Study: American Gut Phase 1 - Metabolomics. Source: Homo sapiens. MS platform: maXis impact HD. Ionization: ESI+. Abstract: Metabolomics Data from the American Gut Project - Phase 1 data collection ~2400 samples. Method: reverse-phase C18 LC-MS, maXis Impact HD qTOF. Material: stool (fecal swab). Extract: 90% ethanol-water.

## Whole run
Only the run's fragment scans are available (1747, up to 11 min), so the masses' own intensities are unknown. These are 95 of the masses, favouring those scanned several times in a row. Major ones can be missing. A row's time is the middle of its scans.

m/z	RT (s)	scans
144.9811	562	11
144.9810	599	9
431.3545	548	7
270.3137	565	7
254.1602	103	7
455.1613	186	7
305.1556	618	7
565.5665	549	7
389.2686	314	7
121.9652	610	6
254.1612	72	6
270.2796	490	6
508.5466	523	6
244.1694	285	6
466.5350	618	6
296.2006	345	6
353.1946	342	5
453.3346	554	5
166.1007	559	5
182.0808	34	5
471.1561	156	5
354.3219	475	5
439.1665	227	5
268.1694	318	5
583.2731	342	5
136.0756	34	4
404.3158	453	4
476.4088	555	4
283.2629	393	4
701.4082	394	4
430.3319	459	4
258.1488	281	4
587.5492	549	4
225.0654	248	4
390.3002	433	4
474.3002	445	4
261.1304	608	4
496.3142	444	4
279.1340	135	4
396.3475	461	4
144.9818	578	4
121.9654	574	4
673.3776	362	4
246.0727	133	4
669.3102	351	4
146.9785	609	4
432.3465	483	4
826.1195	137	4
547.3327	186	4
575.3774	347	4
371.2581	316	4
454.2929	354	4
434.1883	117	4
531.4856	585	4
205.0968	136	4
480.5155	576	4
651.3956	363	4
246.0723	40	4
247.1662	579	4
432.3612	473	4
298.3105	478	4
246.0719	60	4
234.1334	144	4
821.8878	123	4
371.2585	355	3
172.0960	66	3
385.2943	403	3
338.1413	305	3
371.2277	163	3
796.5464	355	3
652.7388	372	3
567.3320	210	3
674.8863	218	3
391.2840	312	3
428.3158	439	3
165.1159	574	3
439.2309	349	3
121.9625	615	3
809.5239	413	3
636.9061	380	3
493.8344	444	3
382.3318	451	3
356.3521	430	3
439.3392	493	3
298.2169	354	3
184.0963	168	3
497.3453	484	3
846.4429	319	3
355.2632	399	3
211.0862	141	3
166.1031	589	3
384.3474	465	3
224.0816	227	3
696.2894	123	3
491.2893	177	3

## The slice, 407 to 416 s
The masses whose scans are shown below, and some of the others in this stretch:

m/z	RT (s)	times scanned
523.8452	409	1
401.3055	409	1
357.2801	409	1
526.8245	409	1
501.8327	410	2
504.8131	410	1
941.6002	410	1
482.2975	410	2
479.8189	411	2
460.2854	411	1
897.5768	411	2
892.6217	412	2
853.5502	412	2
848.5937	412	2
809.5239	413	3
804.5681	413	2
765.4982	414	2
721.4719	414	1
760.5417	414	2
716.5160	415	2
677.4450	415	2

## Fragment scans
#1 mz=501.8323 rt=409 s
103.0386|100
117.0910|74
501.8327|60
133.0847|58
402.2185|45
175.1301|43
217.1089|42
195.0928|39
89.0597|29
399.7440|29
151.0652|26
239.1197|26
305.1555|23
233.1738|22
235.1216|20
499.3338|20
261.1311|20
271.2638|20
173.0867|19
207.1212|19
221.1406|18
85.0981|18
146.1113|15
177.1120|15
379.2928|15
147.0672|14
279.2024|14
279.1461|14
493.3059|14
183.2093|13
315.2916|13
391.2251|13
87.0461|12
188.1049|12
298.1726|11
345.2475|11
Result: Low-mass fragments fit 117.0910 C6H13O2+, 103.0386 C4H7O3+, 89.0597 C4H9O2+. Possible markers: 89.0597 (polyethylene glycol unit).

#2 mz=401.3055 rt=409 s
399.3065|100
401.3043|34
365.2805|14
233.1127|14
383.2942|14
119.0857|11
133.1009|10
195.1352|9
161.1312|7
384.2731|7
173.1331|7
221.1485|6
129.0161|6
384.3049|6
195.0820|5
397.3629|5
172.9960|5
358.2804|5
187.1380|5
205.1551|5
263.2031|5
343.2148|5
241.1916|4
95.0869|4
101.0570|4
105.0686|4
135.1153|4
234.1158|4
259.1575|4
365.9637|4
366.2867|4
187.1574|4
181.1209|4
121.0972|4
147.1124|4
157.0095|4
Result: Ion formula probably C26H41O3+. Some main peaks are unassigned, so the spectrum may be mixed.

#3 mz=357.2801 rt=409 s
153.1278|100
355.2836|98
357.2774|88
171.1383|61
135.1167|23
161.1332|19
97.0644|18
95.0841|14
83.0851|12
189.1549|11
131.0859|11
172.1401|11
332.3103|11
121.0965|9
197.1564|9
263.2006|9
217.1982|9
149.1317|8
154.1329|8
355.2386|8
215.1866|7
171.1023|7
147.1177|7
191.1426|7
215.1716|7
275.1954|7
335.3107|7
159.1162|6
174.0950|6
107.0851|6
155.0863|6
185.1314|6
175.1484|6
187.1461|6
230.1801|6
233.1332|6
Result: Composition C24H37O2+; not identified further. A better scan would help confirm this.
Assigned peaks: 83.0851: C6H11+ | 97.0644: C6H9O+ | 107.0851: C8H11+ | 131.0859: C10H11+ | 135.1167: C10H15+ | 149.1317: C11H17+ | 153.1278: C10H17O+ | 159.1162: C12H15+ (loss of C12H22O2) | 171.1383: C10H19O2+ (loss of C14H18) | 175.1484: C13H19+ (loss of C11H18O2) | 185.1314: C14H17+ (loss of C10H20O2) | 191.1426: C13H19O+ (loss of C11H18O) | 263.2006: C17H27O2+ (loss of C7H10) | 357.2774: C24H37O2+ (precursor)

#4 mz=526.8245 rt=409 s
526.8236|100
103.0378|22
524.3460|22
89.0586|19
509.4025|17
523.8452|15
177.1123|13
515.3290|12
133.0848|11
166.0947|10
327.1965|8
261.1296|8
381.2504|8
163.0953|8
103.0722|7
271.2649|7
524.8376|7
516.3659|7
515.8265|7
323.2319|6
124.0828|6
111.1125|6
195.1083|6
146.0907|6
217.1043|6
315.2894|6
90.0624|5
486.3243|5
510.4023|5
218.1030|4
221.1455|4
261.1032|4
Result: Low-mass fragments fit 103.0378 C4H7O3+, 89.0586 C4H9O2+. Possible markers: 89.0586 (polyethylene glycol unit).

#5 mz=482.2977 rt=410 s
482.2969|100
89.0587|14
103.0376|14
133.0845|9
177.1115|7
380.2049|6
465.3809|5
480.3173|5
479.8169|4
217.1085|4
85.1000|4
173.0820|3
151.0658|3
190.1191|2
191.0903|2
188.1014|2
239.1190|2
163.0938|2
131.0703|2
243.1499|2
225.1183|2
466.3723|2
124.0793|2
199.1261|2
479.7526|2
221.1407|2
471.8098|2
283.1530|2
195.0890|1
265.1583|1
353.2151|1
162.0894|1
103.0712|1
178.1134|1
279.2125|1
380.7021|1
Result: Low-mass fragments fit 131.0703 C6H11O3+, 89.0587 C4H9O2+, 85.1000 C6H13+. Possible markers: 89.0587 (polyethylene glycol unit).

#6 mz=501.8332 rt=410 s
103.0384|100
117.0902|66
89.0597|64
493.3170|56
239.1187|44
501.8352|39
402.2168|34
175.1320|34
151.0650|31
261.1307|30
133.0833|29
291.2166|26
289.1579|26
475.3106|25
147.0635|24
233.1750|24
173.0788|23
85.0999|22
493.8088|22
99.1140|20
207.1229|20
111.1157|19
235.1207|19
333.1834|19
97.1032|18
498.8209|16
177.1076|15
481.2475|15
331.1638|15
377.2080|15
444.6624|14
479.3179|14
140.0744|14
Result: Low-mass fragments fit 111.1157 C8H15+, 103.0384 C4H7O3+, 89.0597 C4H9O2+, 85.0999 C6H13+. Possible markers: 89.0597 (polyethylene glycol unit).

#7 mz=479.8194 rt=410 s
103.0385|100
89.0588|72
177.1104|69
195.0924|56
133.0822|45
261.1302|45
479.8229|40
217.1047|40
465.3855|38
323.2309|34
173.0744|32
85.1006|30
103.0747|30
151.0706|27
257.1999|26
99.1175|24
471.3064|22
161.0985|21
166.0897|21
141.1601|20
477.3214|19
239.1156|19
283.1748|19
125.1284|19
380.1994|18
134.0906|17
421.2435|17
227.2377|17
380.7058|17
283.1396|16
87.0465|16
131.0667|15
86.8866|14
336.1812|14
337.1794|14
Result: Low-mass fragments fit 103.0385 C4H7O3+, 99.1175 C7H15+, 89.0588 C4H9O2+, 85.1006 C6H13+. Possible markers: 89.0588 (polyethylene glycol unit).

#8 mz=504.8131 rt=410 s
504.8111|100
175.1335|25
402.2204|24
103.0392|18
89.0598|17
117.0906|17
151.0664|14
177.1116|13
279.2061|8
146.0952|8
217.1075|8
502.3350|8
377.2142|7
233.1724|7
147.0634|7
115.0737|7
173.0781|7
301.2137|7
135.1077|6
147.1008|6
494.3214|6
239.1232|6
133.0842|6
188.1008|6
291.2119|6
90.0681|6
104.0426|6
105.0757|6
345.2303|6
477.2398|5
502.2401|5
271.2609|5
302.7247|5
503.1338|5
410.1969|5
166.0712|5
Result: Low-mass fragments fit 146.0952 C10H12N+, 103.0392 C4H7O3+, 89.0598 C4H9O2+. Possible markers: 89.0598 (polyethylene glycol unit).

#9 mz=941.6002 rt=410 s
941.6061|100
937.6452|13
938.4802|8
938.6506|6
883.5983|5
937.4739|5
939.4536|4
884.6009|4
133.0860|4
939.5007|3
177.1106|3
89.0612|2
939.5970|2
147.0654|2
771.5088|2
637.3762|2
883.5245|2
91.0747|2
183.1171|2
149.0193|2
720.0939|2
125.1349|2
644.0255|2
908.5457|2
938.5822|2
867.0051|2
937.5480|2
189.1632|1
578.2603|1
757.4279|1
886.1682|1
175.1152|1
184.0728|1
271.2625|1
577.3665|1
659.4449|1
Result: Low-mass fragments fit 91.0747 C4H11O2+.

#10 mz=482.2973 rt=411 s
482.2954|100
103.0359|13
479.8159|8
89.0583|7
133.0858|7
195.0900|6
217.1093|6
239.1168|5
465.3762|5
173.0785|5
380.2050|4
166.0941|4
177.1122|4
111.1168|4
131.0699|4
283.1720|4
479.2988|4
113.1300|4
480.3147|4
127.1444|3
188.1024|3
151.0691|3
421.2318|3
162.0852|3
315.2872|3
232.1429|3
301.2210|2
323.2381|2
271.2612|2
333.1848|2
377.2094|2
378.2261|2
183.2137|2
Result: Ion formula probably C22H44NO10+. The call may need more than this one scan.

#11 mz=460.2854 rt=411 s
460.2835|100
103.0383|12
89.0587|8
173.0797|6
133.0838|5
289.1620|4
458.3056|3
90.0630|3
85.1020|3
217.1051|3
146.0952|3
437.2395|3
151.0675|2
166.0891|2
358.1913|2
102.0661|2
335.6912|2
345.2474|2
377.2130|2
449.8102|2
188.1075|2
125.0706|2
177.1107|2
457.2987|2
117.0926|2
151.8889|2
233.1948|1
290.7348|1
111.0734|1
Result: Low-mass fragments fit 146.0952 C10H12N+, 103.0383 C4H7O3+, 89.0587 C4H9O2+. Possible markers: 89.0587 (polyethylene glycol unit).

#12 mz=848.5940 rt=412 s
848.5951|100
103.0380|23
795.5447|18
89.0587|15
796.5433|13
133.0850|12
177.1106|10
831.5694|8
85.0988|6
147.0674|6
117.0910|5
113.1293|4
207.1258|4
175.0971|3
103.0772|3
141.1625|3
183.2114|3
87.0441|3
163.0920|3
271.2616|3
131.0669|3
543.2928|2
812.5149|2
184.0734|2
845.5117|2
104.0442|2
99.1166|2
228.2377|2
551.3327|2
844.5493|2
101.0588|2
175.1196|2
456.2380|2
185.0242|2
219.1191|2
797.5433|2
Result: Losses from the precursor: NH3 to 831.5694. Low-mass fragments fit 141.1625 C10H21+, 117.0910 C6H13O2+, 103.0380 C4H7O3+, 99.1166 C7H15+, 89.0587 C4H9O2+, 87.0441 C4H7O2+. Possible markers: 89.0587 (polyethylene glycol unit).

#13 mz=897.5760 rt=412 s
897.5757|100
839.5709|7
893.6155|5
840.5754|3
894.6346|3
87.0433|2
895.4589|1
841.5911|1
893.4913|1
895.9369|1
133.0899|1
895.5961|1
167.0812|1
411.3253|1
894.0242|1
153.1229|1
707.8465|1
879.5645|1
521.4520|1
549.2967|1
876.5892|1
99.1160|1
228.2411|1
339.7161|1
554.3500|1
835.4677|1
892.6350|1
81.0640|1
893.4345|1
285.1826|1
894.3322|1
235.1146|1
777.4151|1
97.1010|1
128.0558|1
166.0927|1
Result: Losses from the precursor: H2O to 879.5645. Low-mass fragments fit 99.1160 C7H15+, 97.1010 C7H13+, 87.0433 C4H7O2+.

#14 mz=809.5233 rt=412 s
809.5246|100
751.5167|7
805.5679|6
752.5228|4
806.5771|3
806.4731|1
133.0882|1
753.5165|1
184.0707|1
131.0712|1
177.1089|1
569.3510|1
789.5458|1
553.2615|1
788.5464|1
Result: Tentatively CCCCCCCCCCCCCOCCOCCOCCOCCOCCOCCOCCOCCOCCOCCOCCOCCOCC(=O)O or a related isomer (C39H78O15, [M+Na]+).

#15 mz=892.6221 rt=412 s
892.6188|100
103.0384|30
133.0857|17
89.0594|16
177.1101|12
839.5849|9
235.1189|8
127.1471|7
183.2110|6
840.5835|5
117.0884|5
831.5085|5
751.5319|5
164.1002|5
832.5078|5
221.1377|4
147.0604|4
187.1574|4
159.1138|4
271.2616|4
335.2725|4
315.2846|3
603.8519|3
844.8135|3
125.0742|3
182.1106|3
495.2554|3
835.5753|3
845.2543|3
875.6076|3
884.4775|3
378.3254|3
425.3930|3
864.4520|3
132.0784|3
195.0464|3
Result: Low-mass fragments fit 127.1471 C9H19+, 103.0384 C4H7O3+, 89.0594 C4H9O2+. Possible markers: 89.0594 (polyethylene glycol unit).

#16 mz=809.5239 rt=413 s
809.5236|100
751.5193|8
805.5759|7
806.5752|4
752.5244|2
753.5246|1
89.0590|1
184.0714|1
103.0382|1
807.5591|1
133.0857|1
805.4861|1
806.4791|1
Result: Tentatively CCCCCCCCCCCCCOCCOCCOCCOCCOCCOCCOCCOCCOCCOCCOCCOCCOCC(=O)O or a related isomer (C39H78O15, [M+Na]+).

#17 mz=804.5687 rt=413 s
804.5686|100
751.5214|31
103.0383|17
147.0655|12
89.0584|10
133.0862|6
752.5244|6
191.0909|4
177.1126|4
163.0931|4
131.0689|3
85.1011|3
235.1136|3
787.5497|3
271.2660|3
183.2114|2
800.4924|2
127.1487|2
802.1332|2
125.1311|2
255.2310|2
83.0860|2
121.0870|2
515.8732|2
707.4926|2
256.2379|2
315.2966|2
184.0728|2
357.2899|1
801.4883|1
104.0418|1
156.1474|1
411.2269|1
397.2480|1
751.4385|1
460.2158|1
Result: Comes out with scan 14, and the two masses fit one molecule, C39H78O15, as [M+Na]+ there and [M+NH4]+ here. Likely CCCCCCCCCCCCCOCCOCCOCCOCCOCCOCCOCCOCCOCCOCCOCCOCCOCC(=O)O or a close isomer (C39H78O15, [M+NH4]+).
Assigned peaks: 83.0860: C6H11+ | 85.1011: C6H13+ | 103.0383: C4H7O3+ | 125.1311: C9H17+ | 127.1487: C9H19+ | 131.0689: C6H11O3+ | 147.0655: C6H11O4+ | 191.0909: C8H15O5+ | 255.2310: C16H31O2+ | 707.4926: C37H71O12+ | 751.5214: C39H75O13+ (loss of 2 H2O + NH3) | 804.5686: C39H82NO15+ (precursor)

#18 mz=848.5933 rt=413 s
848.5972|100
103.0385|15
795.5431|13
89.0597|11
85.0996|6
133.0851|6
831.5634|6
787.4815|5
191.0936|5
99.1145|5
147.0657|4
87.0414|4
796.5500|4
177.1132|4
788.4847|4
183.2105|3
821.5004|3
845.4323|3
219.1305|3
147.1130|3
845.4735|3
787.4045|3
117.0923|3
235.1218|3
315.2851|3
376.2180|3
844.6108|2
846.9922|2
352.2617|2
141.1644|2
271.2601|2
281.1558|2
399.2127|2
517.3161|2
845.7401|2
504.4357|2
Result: Losses from the precursor: NH3 to 831.5634. Low-mass fragments fit 103.0385 C4H7O3+, 89.0597 C4H9O2+. Possible markers: 89.0597 (polyethylene glycol unit).

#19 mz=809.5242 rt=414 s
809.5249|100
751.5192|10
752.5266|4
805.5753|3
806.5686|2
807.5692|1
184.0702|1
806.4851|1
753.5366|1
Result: Elutes with scan 17, and the two masses fit one molecule, C39H78O15, as [M+NH4]+ there and [M+Na]+ here. Tentatively CCCCCCCCCCCCCOCCOCCOCCOCCOCCOCCOCCOCCOCCOCCOCCOCCOCC(=O)O or a related isomer (C39H78O15, [M+Na]+). A better scan would help confirm this.

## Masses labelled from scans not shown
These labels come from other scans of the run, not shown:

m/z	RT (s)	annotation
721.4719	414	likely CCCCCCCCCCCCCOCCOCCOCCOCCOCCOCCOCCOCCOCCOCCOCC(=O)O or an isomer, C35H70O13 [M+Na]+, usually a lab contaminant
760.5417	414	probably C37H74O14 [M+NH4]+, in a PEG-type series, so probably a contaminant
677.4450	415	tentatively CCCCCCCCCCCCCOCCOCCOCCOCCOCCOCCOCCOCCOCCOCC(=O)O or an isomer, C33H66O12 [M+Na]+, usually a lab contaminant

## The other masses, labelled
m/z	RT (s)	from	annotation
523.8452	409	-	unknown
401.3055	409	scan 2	tentatively C26H41O3+ (the spectrum may be mixed)
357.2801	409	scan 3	probably C24H37O2+
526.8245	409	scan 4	unknown
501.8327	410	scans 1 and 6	unknown
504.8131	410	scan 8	unknown
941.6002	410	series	likely an ethoxylated polymer, in a series 44.026 Da apart in neutral mass
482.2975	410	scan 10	tentatively C22H44NO10+
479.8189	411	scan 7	unknown
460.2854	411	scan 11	unknown
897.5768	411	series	likely an ethoxylated polymer, in a series 44.026 Da apart in neutral mass
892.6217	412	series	likely an ethoxylated polymer, in a series 44.026 Da apart in neutral mass
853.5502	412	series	likely an ethoxylated polymer, in a series 44.026 Da apart in neutral mass
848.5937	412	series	likely an ethoxylated polymer, in a series 44.026 Da apart in neutral mass
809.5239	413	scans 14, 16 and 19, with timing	probably [M+Na]+ of the molecule that gives 804.5681 (C39H78O15), usually a lab contaminant
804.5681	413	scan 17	likely CCCCCCCCCCCCCOCCOCCOCCOCCOCCOCCOCCOCCOCCOCCOCCOCCOCC(=O)O or an isomer, C39H78O15 [M+NH4]+, usually a lab contaminant
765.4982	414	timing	probably [M+Na]+ of the molecule that gives 760.5417 (C37H74O14), in a PEG-type series, so probably a contaminant
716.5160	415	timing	probably [M+NH4]+ of the molecule that gives 721.4719 (C35H70O13), usually a lab contaminant

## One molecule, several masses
- At 413 s, 2 masses probably come from one molecule, likely CCCCCCCCCCCCCOCCOCCOCCOCCOCCOCCOCCOCCOCCOCCOCCOCCOCC(=O)O or an isomer (C39H78O15), usually a lab contaminant: 804.5681 [M+NH4]+ and 809.5239 [M+Na]+.
- At 414 s, 2 masses probably come from one molecule, likely CCCCCCCCCCCCCOCCOCCOCCOCCOCCOCCOCCOCCOCCOCCOCC(=O)O or an isomer (C35H70O13), usually a lab contaminant: 721.4719 [M+Na]+ and 716.5160 [M+NH4]+.
- At 414 s, 2 masses probably come from one molecule, C37H74O14, in a PEG-type series, so probably a contaminant: 760.5417 [M+NH4]+ and 765.4982 [M+Na]+.